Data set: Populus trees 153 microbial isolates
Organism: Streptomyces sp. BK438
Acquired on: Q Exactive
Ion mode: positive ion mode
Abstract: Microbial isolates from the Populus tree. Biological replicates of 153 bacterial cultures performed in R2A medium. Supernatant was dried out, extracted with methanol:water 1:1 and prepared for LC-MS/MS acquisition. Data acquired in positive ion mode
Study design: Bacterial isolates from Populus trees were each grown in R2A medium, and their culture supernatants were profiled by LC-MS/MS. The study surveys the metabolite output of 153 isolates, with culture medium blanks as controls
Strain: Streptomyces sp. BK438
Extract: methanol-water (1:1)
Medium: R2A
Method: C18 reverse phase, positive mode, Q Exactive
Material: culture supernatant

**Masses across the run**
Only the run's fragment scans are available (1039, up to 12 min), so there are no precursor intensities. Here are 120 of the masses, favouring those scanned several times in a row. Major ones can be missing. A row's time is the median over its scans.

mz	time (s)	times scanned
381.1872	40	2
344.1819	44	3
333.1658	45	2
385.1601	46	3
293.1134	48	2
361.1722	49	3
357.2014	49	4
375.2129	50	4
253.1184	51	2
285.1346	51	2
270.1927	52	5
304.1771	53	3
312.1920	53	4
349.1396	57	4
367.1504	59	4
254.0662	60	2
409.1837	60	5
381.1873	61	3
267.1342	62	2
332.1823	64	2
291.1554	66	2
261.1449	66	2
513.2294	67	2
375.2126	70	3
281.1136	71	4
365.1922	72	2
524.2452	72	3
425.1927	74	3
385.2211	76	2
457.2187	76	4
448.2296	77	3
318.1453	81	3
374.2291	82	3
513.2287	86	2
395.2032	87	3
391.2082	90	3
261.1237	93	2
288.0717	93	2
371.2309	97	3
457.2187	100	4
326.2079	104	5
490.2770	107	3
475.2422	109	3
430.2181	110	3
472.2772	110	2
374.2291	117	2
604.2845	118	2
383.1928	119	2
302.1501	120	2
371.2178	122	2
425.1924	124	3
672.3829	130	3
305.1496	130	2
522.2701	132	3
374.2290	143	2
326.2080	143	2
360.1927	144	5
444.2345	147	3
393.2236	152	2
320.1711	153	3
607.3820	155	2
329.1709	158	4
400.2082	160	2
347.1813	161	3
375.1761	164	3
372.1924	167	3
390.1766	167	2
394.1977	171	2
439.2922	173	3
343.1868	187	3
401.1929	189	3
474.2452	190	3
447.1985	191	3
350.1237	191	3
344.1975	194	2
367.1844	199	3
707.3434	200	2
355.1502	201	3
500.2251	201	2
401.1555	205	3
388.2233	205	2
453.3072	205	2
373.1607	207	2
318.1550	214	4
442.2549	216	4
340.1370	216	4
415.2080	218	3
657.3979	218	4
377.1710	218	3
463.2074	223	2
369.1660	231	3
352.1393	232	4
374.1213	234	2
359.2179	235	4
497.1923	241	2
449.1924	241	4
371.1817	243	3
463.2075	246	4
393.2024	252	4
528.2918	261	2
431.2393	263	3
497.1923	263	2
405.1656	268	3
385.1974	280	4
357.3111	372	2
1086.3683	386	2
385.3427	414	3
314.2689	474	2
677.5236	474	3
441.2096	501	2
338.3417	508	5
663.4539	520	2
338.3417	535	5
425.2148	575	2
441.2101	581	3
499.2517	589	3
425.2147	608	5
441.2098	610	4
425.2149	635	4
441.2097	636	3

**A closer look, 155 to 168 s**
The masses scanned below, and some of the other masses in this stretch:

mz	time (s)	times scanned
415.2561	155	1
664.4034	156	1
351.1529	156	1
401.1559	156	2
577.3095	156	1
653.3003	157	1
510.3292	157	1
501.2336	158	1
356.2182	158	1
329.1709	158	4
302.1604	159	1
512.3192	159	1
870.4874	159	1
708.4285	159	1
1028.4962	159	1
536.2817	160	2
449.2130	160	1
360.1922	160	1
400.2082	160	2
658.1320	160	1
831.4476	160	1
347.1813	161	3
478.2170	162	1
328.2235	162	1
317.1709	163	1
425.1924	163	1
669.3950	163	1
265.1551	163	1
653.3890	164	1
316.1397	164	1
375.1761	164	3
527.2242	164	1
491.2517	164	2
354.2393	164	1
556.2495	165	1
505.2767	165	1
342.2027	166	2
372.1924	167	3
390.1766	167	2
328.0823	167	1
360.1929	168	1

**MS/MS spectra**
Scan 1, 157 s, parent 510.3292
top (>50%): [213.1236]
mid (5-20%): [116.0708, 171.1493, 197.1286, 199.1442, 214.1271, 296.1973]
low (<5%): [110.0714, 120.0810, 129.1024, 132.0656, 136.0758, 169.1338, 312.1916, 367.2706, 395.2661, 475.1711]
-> Likely formula C25H43N5O6 ([M+H]+, ion C25H44N5O6+). (p = 1.00).
Ranked candidates for C25H43N5O6 [M+H]+:
  CC(C)C(N)C(=O)NC(C(=O)NC(C(=O)N1CCCC1C(=O)N1CCCC1C(=O)O)C(C)C)C(C)C (0.49)
  CC(C)C(N)C(=O)NC(C(=O)N1CCCC1C(=O)NC(C(=O)N1CCCC1C(=O)O)C(C)C)C(C)C (0.03)
  other (0.48)
Assigned peaks:
  395.2661 = C20H35N4O4+
  296.1973 = C15H26N3O3+
  213.1236 = C10H17N2O3+
  199.1442 = C10H19N2O2+
  197.1286 = C10H17N2O2+
  171.1493 = C9H19N2O+
  169.1338 = C9H17N2O+
  136.0758 = C8H10NO+
  116.0708 = C5H10NO2+

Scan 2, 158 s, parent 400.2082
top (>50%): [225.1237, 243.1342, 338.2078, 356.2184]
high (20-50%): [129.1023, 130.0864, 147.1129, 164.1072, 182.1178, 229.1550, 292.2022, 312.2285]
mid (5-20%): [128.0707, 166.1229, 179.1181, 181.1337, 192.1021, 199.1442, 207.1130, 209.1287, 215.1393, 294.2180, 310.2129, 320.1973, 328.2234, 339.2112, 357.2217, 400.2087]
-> Likely formula C18H29N3O7 ([M+H]+, ion C18H30N3O7+). A better scan would help confirm this. (p = 0.82).
Assigned peaks:
  400.2087 = precursor
  356.2184 = C17H30N3O5+ loss of CO2
  338.2078 = C17H28N3O4+ loss of CH2O3
  328.2234 = C16H30N3O4+ loss of C2O3
  320.1973 = C17H26N3O3+ loss of CH4O4
  312.2285 = C16H30N3O3+ loss of C2O4
  310.2129 = C16H28N3O3+ loss of C2H2O4
  294.2180 = C16H28N3O2+
  292.2022 = C16H26N3O2+
  243.1342 = C11H19N2O4+
  229.1550 = C11H21N2O3+
  225.1237 = C11H17N2O3+
  215.1393 = C10H19N2O3+
  209.1287 = C11H17N2O2+
  207.1130 = C11H15N2O2+
  199.1442 = C10H19N2O2+
  192.1021 = C11H14NO2+
  182.1178 = C10H16NO2+
  181.1337 = C10H17N2O+
  179.1181 = C10H15N2O+
  166.1229 = C10H16NO+
  164.1072 = C10H14NO+
  147.1129 = C6H15N2O2+
  130.0864 = C6H12NO2+
  128.0707 = C6H10NO2+

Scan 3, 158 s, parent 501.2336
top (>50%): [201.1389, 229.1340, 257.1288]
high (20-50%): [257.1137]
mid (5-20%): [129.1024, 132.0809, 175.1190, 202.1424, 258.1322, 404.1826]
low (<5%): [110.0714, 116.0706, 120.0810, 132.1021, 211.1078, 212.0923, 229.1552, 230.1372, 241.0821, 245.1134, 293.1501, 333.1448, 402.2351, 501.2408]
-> Tentative composition C25H33N4O7+. (p = 0.59).
Assigned peaks:
  501.2408 = precursor
  404.1826 = C20H26N3O6+ loss of C5H7NO
  257.1288 = C15H17N2O2+
  257.1137 = C11H17N2O5+
  229.1340 = C14H17N2O+
  201.1389 = C13H17N2+
  175.1190 = C6H15N4O2+
  132.0809 = C9H10N+

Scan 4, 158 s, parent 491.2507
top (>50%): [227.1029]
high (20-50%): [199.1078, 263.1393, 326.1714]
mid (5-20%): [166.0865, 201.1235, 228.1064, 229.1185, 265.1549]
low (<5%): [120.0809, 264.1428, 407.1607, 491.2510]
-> Likely formula C24H34N4O7 ([M+H]+, ion C24H35N4O7+). (p = 0.98).
Ranked candidates for C24H34N4O7 [M+H]+:
  CC(C)C(NC(=O)C(CCC(=O)O)NC(=O)C1CCCN1)C(=O)NC(Cc1ccccc1)C(=O)O (in silico) (0.13)
  other (0.87)
Assigned peaks:
  491.2510 = precursor
  326.1714 = C15H24N3O5+
  265.1549 = C14H21N2O3+
  263.1393 = C14H19N2O3+
  229.1185 = C10H17N2O4+
  227.1029 = C10H15N2O4+
  201.1235 = C9H17N2O3+
  199.1078 = C9H15N2O3+
  166.0865 = C9H12NO2+

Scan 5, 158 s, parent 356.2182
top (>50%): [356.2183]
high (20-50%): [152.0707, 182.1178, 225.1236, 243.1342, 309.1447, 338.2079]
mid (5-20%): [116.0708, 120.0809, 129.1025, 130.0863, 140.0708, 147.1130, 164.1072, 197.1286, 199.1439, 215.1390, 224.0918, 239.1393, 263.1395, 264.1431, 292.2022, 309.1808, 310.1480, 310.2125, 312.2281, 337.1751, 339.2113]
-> Tentative composition C17H30N3O5+. (p = 0.89).
Assigned peaks:
  356.2183 = precursor
  338.2079 = C17H28N3O4+ loss of H2O
  312.2281 = C16H30N3O3+ loss of CO2
  310.2125 = C16H28N3O3+ loss of CH2O2
  309.1808 = C16H25N2O4+ loss of CH5NO
  292.2022 = C16H26N3O2+ loss of CH2O2 + H2O
  263.1395 = C14H19N2O3+
  243.1342 = C11H19N2O4+
  239.1393 = C12H19N2O3+
  225.1236 = C11H17N2O3+
  224.0918 = C11H14NO4+
  215.1390 = C10H19N2O3+
  199.1439 = C10H19N2O2+
  197.1286 = C10H17N2O2+
  182.1178 = C10H16NO2+
  164.1072 = C10H14NO+
  152.0707 = C8H10NO2+
  147.1130 = C6H15N2O2+
  140.0708 = C7H10NO2+
  130.0863 = C6H12NO2+
  116.0708 = C5H10NO2+

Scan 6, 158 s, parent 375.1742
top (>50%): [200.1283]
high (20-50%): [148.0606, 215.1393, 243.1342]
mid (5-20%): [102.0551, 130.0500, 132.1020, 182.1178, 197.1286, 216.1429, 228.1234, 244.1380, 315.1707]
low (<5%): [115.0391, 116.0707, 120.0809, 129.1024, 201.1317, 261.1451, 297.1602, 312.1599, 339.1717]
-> Likely formula C16H26N2O8 ([M+H]+, ion C16H27N2O8+). (p = 0.97).
Assigned peaks:
  243.1342 = C11H19N2O4+
  228.1234 = C11H18NO4+
  215.1393 = C10H19N2O3+
  200.1283 = C10H18NO3+
  197.1286 = C10H17N2O2+
  182.1178 = C10H16NO2+
  148.0606 = C5H10NO4+
  132.1020 = C6H14NO2+
  130.0500 = C5H8NO3+
  102.0551 = C4H8NO2+

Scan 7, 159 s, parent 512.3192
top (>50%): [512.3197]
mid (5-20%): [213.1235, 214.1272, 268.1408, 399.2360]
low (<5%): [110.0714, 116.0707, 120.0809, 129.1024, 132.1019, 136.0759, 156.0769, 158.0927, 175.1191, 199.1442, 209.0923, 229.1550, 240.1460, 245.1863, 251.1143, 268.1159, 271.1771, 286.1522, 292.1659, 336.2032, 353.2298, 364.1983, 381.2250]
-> Likely formula C23H41N7O6 ([M+H]+, ion C23H42N7O6+). (p = 0.73).
Assigned peaks:
  512.3197 = precursor
  399.2360 = C17H31N6O5+
  381.2250 = C17H29N6O4+
  364.1983 = C17H26N5O4+
  353.2298 = C16H29N6O3+
  336.2032 = C16H26N5O3+
  292.1659 = C15H22N3O3+
  286.1522 = C11H20N5O4+
  271.1771 = C12H23N4O3+
  268.1408 = C11H18N5O3+
  268.1159 = C9H14N7O3+
  251.1143 = C11H15N4O3+
  245.1863 = C12H25N2O3+
  240.1460 = C10H18N5O2+
  229.1550 = C11H21N2O3+
  213.1235 = C10H17N2O3+
  209.0923 = C10H13N2O3+
  199.1442 = C10H19N2O2+
  175.1191 = C6H15N4O2+
  158.0927 = C6H12N3O2+
  156.0769 = C6H10N3O2+
  136.0759 = C8H10NO+
  132.1019 = C6H14NO2+
  116.0707 = C5H10NO2+
  110.0714 = C5H8N3+

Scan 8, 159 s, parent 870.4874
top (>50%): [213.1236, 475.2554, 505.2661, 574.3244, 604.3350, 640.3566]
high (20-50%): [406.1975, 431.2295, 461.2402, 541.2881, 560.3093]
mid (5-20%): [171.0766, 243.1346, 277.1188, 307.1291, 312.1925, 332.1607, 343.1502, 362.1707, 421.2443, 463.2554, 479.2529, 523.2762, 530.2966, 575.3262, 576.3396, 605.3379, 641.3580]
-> By mass alone: 171.0766 C7H11N2O3+.

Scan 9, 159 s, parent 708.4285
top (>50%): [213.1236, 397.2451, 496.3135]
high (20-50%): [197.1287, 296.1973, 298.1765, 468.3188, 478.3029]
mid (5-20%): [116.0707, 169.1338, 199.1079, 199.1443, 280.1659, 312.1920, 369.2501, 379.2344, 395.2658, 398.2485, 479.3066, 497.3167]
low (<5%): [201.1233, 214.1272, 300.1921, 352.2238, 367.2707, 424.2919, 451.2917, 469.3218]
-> Likely CC(C)C(NC(=O)C(NC(=O)C1CCCN1C(=O)C(N)C(C)O)C(C)C)C(=O)NC(C(=O)N1CCCC1C(=O)N1CCCC1C(=O)O)C(C)C or a close isomer (C34H57N7O9, [M+H]+). (p = 0.80). Class: Polypeptides.
Assigned peaks:
  496.3135 = C24H42N5O6+
  312.1920 = C15H26N3O4+
  298.1765 = C14H24N3O4+
  296.1973 = C15H26N3O3+
  280.1659 = C14H22N3O3+
  213.1236 = C10H17N2O3+
  201.1233 = C9H17N2O3+
  199.1443 = C10H19N2O2+
  199.1079 = C9H15N2O3+
  197.1287 = C10H17N2O2+
  169.1338 = C9H17N2O+
  116.0707 = C5H10NO2+

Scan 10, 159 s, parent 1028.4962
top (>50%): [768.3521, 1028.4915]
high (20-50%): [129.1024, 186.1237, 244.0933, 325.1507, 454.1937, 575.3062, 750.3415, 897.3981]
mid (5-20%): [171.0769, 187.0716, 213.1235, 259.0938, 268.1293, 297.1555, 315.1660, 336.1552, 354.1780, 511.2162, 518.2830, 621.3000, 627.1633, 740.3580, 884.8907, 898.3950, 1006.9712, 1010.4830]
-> By mass alone: 171.0769 C7H11N2O3+.

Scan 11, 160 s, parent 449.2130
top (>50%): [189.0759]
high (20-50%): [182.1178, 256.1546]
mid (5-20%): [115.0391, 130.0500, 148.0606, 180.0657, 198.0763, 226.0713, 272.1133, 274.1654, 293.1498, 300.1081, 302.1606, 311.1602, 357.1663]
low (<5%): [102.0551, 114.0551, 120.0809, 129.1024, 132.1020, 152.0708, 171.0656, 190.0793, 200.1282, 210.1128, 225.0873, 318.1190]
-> Tentative composition C19H33N2O10+. A better scan would help confirm this. (p = 0.69).
Assigned peaks:
  357.1663 = C16H25N2O7+ loss of C3H8O3
  311.1602 = C15H23N2O5+
  302.1606 = C14H24NO6+
  300.1081 = C13H18NO7+
  274.1654 = C13H24NO5+
  272.1133 = C12H18NO6+
  256.1546 = C13H22NO4+
  226.0713 = C10H12NO5+
  200.1282 = C10H18NO3+
  198.0763 = C9H12NO4+
  189.0759 = C8H13O5+
  182.1178 = C10H16NO2+
  180.0657 = C9H10NO3+
  148.0606 = C5H10NO4+
  130.0500 = C5H8NO3+
  115.0391 = C5H7O3+

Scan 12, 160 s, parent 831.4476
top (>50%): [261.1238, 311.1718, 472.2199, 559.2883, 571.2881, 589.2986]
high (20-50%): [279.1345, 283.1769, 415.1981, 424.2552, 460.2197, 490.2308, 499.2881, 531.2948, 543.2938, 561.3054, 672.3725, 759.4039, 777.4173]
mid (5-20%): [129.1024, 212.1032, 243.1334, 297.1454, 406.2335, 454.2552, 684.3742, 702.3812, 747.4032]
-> Precursor loses 3 H2O to 777.4173.

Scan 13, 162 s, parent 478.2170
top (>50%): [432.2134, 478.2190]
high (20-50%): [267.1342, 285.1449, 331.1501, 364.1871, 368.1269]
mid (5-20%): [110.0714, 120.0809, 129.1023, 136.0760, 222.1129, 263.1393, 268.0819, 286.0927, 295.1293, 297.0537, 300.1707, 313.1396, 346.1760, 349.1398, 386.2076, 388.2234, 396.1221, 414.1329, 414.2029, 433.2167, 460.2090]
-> Likely formula C23H31N3O8 ([M+H]+, ion C23H32N3O8+). (p = 0.91).
Assigned peaks:
  478.2190 = precursor
  460.2090 = C23H30N3O7+ loss of H2O
  432.2134 = C22H30N3O6+ loss of CH2O2
  414.2029 = C22H28N3O5+ loss of CH2O2 + H2O
  388.2234 = C21H30N3O4+ loss of C2H2O4
  386.2076 = C21H28N3O4+ loss of C2H4O4
  368.1269 = C21H20O6+•
  364.1871 = C18H26N3O5+
  349.1398 = C17H21N2O6+
  346.1760 = C18H24N3O4+
  331.1501 = C14H23N2O7+
  313.1396 = C14H21N2O6+
  300.1707 = C17H22N3O2+
  295.1293 = C14H19N2O5+
  286.0927 = C12H16NO7+
  285.1449 = C13H21N2O5+
  268.0819 = C12H14NO6+
  267.1342 = C13H19N2O4+
  263.1393 = C14H19N2O3+
  222.1129 = C12H16NO3+
  136.0760 = C8H10NO+
  110.0714 = C5H8N3+

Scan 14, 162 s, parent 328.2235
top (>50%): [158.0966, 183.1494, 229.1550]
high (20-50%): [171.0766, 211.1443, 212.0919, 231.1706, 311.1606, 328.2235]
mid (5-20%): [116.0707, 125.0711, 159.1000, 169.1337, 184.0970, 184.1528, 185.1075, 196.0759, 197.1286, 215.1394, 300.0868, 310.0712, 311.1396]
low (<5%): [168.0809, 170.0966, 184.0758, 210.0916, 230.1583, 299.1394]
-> Likely formula C16H29N3O4 ([M+H]+, ion C16H30N3O4+). (p = 0.91).
Ranked candidates for C16H29N3O4 [M+H]+:
  Diprotin B, CC(C)CC(NC(=O)C1CCCN1C(=O)C(N)C(C)C)C(=O)O (0.19)
  CCC(C)C(NC(=O)C1CCCN1C(=O)C(N)C(C)C)C(=O)O (0.09)
  other (0.72)
Assigned peaks:
  328.2235 = precursor
  231.1706 = C11H23N2O3+ loss of C5H7NO
  229.1550 = C11H21N2O3+ loss of C5H9NO
  215.1394 = C10H19N2O3+
  212.0919 = C10H14NO4+
  211.1443 = C11H19N2O2+
  197.1286 = C10H17N2O2+
  184.0970 = C9H14NO3+
  183.1494 = C10H19N2O+
  171.0766 = C7H11N2O3+
  169.1337 = C9H17N2O+
  168.0809 = C12H10N+
  158.0966 = C11H12N+
  125.0711 = C6H9N2O+
  116.0707 = C5H10NO2+

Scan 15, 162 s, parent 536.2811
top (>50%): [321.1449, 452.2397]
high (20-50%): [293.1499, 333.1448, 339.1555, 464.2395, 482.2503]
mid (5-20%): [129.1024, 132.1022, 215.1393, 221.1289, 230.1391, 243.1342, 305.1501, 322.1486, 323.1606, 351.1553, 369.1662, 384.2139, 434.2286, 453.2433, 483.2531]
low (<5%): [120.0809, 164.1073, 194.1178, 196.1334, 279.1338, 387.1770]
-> Tentative composition C23H42N3O11+. A better scan would help confirm this. (p = 0.68).
Assigned peaks:
  482.2503 = C23H36N3O8+ loss of 3 H2O
  464.2395 = C23H34N3O7+
  452.2397 = C22H34N3O7+
  434.2286 = C22H32N3O6+
  384.2139 = C18H30N3O6+
  293.1499 = C15H21N2O4+
  279.1338 = C14H19N2O4+
  243.1342 = C11H19N2O4+
  230.1391 = C11H20NO4+
  221.1289 = C12H17N2O2+
  215.1393 = C10H19N2O3+
  196.1334 = C11H18NO2+
  194.1178 = C11H16NO2+
  164.1073 = C10H14NO+
  132.1022 = C6H14NO2+

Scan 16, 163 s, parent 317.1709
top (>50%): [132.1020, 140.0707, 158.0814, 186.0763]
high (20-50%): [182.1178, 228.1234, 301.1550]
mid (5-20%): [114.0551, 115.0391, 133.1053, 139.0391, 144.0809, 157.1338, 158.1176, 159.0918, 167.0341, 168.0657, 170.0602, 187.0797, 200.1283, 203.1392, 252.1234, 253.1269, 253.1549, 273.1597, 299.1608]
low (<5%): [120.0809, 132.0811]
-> Likely formula C14H24N2O6 ([M+H]+, ion C14H25N2O6+). (p = 0.98).
Assigned peaks:
  299.1608 = C14H23N2O5+ loss of H2O
  253.1549 = C13H21N2O3+ loss of CH2O2 + H2O
  252.1234 = C13H18NO4+
  228.1234 = C11H18NO4+ loss of C3H7NO2
  203.1392 = C9H19N2O3+
  200.1283 = C10H18NO3+
  186.0763 = C8H12NO4+
  182.1178 = C10H16NO2+
  170.0602 = C11H8NO+
  168.0657 = C8H10NO3+
  167.0341 = C8H7O4+
  159.0918 = C10H11N2+
  158.1176 = C8H16NO2+
  158.0814 = C7H12NO3+
  157.1338 = C8H17N2O+
  144.0809 = C10H10N+
  140.0707 = C7H10NO2+
  139.0391 = C7H7O3+
  132.1020 = C6H14NO2+
  132.0811 = C9H10N+
  115.0391 = C5H7O3+
  114.0551 = C5H8NO2+

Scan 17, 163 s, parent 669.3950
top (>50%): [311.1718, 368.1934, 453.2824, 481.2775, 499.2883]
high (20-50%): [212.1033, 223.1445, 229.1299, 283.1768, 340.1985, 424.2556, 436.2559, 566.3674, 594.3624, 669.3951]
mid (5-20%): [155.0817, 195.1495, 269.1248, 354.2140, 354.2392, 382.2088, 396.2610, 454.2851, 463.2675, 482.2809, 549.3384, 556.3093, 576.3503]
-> Likely formula C30H52N8O9 ([M+H]+, ion C30H53N8O9+). (p = 0.90). Class: Polypeptides.
Assigned peaks:
  669.3951 = precursor
  594.3624 = C28H48N7O7+ loss of C2H5NO2
  576.3503 = C28H46N7O6+ loss of C2H7NO3
  566.3674 = C27H48N7O6+
  556.3093 = C24H42N7O8+
  549.3384 = C27H45N6O6+
  499.2883 = C22H39N6O7+
  481.2775 = C22H37N6O6+
  368.1934 = C16H26N5O5+
  354.2140 = C16H28N5O4+
  340.1985 = C15H26N5O4+
  283.1768 = C13H23N4O3+
  269.1248 = C11H17N4O4+
  229.1299 = C9H17N4O3+
  223.1445 = C12H19N2O2+
  212.1033 = C9H14N3O3+
  195.1495 = C11H19N2O+
  155.0817 = C7H11N2O2+

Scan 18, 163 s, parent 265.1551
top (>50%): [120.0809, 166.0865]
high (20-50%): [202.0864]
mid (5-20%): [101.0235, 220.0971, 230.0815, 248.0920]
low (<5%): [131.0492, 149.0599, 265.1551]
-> Likely formula C14H20N2O3 ([M+H]+, ion C14H21N2O3+). (p = 0.98).
Ranked candidates for C14H20N2O3 [M+H]+:
  Valylphenylalanine, CC(C)C(N)C(=O)NC(Cc1ccccc1)C(=O)O (0.14)
  2-(5-aminopentanoylamino)-3-phenylpropanoic acid, NCCCCC(=O)NC(Cc1ccccc1)C(=O)O (0.04)
  other (0.82)
Assigned peaks:
  265.1551 = precursor
  220.0971 = C12H14NO3+ loss of C2H7N
  202.0864 = C12H12NO2+
  166.0865 = C9H12NO2+ loss of C5H9NO
  101.0235 = C4H5O3+

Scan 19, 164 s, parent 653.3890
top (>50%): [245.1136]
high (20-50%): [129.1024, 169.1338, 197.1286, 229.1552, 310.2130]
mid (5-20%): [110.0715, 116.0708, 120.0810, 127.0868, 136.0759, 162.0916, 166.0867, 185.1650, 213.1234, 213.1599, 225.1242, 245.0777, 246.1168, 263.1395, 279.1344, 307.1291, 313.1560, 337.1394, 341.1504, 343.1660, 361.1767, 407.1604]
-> Likely formula C31H52N6O9 ([M+H]+, ion C31H53N6O9+). A better scan would help confirm this. (p = 0.75).
Ranked candidates for C31H52N6O9 [M+H]+:
  CC(C)CC(NC(=O)C(N)C(C)C)C(=O)N1CCCC1C(=O)NC(C(=O)N1CCCC1C(=O)NC(CCC(=O)O)C(=O)O)C(C)C (0.40)
  other (0.60)
Assigned peaks:
  361.1767 = C19H25N2O5+
  337.1394 = C16H21N2O6+
  313.1560 = C18H21N2O3+
  310.2130 = C16H28N3O3+
  307.1291 = C15H19N2O5+
  263.1395 = C14H19N2O3+
  245.1136 = C10H17N2O5+
  229.1552 = C11H21N2O3+
  225.1242 = C11H17N2O3+
  213.1599 = C11H21N2O2+
  213.1234 = C10H17N2O3+
  197.1286 = C10H17N2O2+
  185.1650 = C10H21N2O+
  169.1338 = C9H17N2O+
  166.0867 = C9H12NO2+
  162.0916 = C10H12NO+
  136.0759 = C8H10NO+
  127.0868 = C6H11N2O+
  116.0708 = C5H10NO2+
  110.0715 = C5H8N3+

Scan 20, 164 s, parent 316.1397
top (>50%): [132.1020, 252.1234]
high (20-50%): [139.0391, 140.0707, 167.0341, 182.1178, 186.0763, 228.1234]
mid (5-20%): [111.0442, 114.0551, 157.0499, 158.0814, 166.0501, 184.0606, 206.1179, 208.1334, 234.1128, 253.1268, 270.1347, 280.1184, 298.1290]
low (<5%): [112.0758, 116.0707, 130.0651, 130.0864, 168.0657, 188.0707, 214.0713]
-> Likely formula C14H21NO7 ([M+H]+, ion C14H22NO7+). (p = 0.97).
Assigned peaks:
  298.1290 = C14H20NO6+ loss of H2O
  280.1184 = C14H18NO5+ loss of 2 H2O
  270.1347 = C13H20NO5+ loss of CH2O2
  252.1234 = C13H18NO4+ loss of CH2O2 + H2O
  234.1128 = C13H16NO3+
  228.1234 = C11H18NO4+ loss of C3H4O3
  208.1334 = C12H18NO2+
  206.1179 = C12H16NO2+
  186.0763 = C8H12NO4+
  184.0606 = C8H10NO4+
  182.1178 = C10H16NO2+
  168.0657 = C8H10NO3+
  167.0341 = C8H7O4+
  166.0501 = C8H8NO3+
  158.0814 = C7H12NO3+
  157.0499 = C7H9O4+
  140.0707 = C7H10NO2+
  139.0391 = C7H7O3+
  132.1020 = C6H14NO2+
  114.0551 = C5H8NO2+
  111.0442 = C6H7O2+

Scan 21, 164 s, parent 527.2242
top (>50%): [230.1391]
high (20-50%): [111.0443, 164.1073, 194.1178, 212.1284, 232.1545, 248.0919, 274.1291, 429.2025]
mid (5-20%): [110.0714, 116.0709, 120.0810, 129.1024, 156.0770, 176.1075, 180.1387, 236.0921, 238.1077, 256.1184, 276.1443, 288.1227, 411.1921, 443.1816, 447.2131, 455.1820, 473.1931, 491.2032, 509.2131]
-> Precursor loses H2O to 509.2131, 2 H2O to 491.2032, 3 H2O to 473.1931. Ranked ion formulas (unconfirmed): C24H35N2O11+ 0.67. The first would be C24H34N2O11 as [M+H]+. If C24H35N2O11+: assigned product ions: 509.2131 C24H33N2O10+, 491.2032 C24H31N2O9+, 473.1931 C24H29N2O8+, 455.1820 C24H27N2O7+, 447.2131 C23H31N2O7+, 443.1816 C23H27N2O7+, 429.2025 C23H29N2O6+, 411.1921 C23H27N2O5+, 288.1227 C16H18NO4+, 276.1443 C12H22NO6+, 274.1291 C12H20NO6+, 256.1184 C12H18NO5+, 248.0919 C13H14NO4+, 238.1077 C12H16NO4+, 236.0921 C12H14NO4+, 232.1545 C11H22NO4+, 230.1391 C11H20NO4+, 212.1284 C11H18NO3+, 194.1178 C11H16NO2+, 180.1387 C11H18NO+, 176.1075 C11H14NO+, 164.1073 C10H14NO+, 116.0709 C5H10NO2+, 111.0443 C6H7O2+.

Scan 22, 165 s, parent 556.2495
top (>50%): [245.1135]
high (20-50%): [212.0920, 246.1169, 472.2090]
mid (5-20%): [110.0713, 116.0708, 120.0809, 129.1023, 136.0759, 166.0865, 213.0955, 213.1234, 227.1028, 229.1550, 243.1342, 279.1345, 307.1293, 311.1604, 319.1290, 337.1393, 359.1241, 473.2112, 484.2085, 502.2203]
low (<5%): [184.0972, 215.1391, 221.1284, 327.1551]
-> Likely formula C25H37N3O11 ([M+H]+, ion C25H38N3O11+). A better scan would help confirm this. (p = 0.72).
Assigned peaks:
  502.2203 = C25H32N3O8+ loss of 3 H2O
  484.2085 = C25H30N3O7+
  472.2090 = C24H30N3O7+
  337.1393 = C16H21N2O6+
  327.1551 = C15H23N2O6+
  319.1290 = C16H19N2O5+
  311.1604 = C15H23N2O5+
  307.1293 = C15H19N2O5+
  279.1345 = C14H19N2O4+
  245.1135 = C10H17N2O5+
  243.1342 = C11H19N2O4+
  229.1550 = C11H21N2O3+
  227.1028 = C10H15N2O4+
  221.1284 = C12H17N2O2+
  215.1391 = C10H19N2O3+
  213.1234 = C10H17N2O3+
  212.0920 = C10H14NO4+
  184.0972 = C9H14NO3+
  166.0865 = C9H12NO2+
  136.0759 = C8H10NO+
  116.0708 = C5H10NO2+
  110.0713 = C5H8N3+

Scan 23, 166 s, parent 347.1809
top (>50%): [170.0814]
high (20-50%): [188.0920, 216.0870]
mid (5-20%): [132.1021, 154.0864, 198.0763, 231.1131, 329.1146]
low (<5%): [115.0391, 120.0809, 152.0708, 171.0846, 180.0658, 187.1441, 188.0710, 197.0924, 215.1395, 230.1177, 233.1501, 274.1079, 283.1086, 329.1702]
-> The ion is C15H27N2O7+. Another ion of the same compound would help confirm this. (p = 0.94).
Assigned peaks:
  233.1501 = C10H21N2O4+
  231.1131 = C13H15N2O2+
  216.0870 = C9H14NO5+
  198.0763 = C9H12NO4+
  188.0920 = C8H14NO4+
  170.0814 = C8H12NO3+
  154.0864 = C8H12NO2+
  152.0708 = C8H10NO2+
  132.1021 = C6H14NO2+

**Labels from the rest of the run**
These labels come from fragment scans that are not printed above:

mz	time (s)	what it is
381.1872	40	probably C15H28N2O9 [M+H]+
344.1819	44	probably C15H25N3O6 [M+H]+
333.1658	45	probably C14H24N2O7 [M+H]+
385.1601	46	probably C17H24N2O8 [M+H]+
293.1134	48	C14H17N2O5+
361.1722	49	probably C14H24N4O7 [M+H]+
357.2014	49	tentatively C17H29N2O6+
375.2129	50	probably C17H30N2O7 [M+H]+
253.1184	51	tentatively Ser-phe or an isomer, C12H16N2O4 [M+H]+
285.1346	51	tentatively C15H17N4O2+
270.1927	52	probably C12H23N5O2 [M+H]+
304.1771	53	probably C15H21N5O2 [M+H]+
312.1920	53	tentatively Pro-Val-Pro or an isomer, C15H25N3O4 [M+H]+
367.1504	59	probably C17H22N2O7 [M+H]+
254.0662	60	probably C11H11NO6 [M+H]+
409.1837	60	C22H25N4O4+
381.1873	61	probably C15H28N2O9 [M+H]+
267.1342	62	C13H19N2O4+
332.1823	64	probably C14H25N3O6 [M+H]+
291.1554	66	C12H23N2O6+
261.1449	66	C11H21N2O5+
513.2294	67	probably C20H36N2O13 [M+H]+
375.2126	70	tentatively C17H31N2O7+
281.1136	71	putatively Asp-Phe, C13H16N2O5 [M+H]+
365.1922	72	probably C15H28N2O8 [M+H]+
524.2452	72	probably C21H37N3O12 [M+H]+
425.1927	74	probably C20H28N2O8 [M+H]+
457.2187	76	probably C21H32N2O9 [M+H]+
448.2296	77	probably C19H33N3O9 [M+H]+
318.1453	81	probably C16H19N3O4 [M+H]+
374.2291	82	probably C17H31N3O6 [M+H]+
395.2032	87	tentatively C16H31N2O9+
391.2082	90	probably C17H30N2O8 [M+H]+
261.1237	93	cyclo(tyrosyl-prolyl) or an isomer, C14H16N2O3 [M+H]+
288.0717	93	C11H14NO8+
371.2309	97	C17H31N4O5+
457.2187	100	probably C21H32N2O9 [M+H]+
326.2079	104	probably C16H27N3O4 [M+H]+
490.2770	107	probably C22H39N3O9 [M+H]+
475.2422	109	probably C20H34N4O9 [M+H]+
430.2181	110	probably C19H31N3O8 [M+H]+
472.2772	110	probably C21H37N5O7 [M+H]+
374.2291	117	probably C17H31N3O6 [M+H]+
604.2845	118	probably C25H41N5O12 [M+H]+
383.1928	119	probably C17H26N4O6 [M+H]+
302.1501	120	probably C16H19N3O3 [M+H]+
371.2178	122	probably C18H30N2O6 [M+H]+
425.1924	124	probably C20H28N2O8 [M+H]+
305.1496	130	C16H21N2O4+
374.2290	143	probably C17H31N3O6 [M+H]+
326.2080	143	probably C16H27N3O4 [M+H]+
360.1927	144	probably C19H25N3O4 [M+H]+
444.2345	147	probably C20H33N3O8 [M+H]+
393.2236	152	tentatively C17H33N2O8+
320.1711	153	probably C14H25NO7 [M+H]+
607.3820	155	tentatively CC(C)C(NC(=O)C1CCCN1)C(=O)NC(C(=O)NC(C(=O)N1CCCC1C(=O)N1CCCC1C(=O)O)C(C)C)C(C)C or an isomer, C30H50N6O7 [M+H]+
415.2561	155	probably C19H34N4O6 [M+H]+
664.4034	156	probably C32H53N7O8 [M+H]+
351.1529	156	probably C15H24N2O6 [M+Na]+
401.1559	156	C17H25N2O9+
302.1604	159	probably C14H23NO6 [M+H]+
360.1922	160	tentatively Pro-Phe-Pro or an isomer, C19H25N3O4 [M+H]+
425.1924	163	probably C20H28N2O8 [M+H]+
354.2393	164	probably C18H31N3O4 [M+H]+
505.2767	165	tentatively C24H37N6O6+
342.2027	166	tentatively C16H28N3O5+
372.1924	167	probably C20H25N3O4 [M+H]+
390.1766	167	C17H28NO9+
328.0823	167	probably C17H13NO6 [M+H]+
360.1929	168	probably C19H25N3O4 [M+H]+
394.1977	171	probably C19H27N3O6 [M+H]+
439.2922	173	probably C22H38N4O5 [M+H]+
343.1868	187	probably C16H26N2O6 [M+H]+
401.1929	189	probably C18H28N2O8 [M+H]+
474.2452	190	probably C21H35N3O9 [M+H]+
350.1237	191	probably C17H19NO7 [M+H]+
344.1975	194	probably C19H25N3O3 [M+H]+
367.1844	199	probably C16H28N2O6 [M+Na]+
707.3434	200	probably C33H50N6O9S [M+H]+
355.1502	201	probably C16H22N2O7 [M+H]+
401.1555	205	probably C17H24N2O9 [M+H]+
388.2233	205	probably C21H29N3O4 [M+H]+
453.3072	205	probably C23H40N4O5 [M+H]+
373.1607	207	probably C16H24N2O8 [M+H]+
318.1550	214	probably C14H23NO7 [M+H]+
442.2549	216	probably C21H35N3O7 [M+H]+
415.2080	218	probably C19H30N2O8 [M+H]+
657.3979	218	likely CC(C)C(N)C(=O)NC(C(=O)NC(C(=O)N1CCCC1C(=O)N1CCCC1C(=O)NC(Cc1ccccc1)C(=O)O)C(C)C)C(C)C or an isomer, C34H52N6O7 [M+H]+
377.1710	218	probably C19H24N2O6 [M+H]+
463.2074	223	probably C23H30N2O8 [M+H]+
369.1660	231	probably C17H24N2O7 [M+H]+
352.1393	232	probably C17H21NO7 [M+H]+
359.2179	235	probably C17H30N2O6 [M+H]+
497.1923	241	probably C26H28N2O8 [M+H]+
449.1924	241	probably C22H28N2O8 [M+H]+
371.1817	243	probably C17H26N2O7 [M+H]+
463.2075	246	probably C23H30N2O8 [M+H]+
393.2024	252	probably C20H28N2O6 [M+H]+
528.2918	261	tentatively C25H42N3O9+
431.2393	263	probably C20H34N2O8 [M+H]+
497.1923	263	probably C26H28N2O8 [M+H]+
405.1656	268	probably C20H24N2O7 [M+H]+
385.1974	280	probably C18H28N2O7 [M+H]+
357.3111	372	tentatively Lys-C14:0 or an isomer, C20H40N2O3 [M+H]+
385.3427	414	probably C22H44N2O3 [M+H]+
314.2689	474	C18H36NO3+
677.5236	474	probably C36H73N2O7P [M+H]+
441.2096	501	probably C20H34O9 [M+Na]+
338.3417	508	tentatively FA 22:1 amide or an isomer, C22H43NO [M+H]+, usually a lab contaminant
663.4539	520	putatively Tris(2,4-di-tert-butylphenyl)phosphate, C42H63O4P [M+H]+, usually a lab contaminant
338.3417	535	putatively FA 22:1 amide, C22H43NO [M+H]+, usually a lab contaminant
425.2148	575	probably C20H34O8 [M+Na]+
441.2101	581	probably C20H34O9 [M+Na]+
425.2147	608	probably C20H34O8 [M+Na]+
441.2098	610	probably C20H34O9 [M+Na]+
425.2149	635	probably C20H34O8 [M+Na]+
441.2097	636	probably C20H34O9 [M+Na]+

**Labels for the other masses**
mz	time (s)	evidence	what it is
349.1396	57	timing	probably [M+H-H2O]+ of the molecule that gives 367.1504 (C17H22N2O7)
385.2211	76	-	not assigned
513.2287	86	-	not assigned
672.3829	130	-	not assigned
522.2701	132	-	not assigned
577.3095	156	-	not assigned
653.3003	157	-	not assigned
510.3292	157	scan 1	probably C25H43N5O6 [M+H]+
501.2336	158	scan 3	tentatively C25H33N4O7+
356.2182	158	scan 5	tentatively C17H30N3O5+
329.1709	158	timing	probably [M+H]+ of the molecule that gives 351.1529 (C15H24N2O6)
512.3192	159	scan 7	probably C23H41N7O6 [M+H]+
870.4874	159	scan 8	not assigned
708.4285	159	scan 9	likely CC(C)C(NC(=O)C(NC(=O)C1CCCN1C(=O)C(N)C(C)O)C(C)C)C(=O)NC(C(=O)N1CCCC1C(=O)N1CCCC1C(=O)O)C(C)C or an isomer, C34H57N7O9 [M+H]+
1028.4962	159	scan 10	not assigned
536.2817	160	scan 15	tentatively C23H42N3O11+
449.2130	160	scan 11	tentatively C19H33N2O10+
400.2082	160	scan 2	probably C18H29N3O7 [M+H]+
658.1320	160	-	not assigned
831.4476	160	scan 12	not assigned
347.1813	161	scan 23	probably C15H27N2O7+
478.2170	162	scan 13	probably C23H31N3O8 [M+H]+
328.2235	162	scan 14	probably C16H29N3O4 [M+H]+
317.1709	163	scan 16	probably C14H24N2O6 [M+H]+
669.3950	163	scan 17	probably C30H52N8O9 [M+H]+
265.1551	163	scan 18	probably C14H20N2O3 [M+H]+
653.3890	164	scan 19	probably C31H52N6O9 [M+H]+
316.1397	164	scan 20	probably C14H21NO7 [M+H]+
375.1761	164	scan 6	probably C16H26N2O8 [M+H]+
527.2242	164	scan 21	not assigned
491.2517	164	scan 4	probably C24H34N4O7 [M+H]+
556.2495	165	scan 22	probably C25H37N3O11 [M+H]+
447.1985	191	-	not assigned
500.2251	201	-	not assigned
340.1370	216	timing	probably [M+Na]+ of the molecule that gives 318.1550 (C14H23NO7)
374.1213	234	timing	probably [M+Na]+ of the molecule that gives 352.1393 (C17H21NO7)
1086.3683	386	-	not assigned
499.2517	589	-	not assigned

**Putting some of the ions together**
- At 59 s, 2 masses probably come from one molecule, C17H22N2O7: 367.1504 [M+H]+ and 349.1396 [M+H-H2O]+.
- At 156 s, 2 masses probably come from one molecule, C15H24N2O6: 351.1529 [M+Na]+ and 329.1709 [M+H]+.
- At 214 s, 2 masses probably come from one molecule, C14H23NO7: 318.1550 [M+H]+ and 340.1370 [M+Na]+.
- At 232 s, 2 masses probably come from one molecule, C17H21NO7: 352.1393 [M+H]+ and 374.1213 [M+Na]+.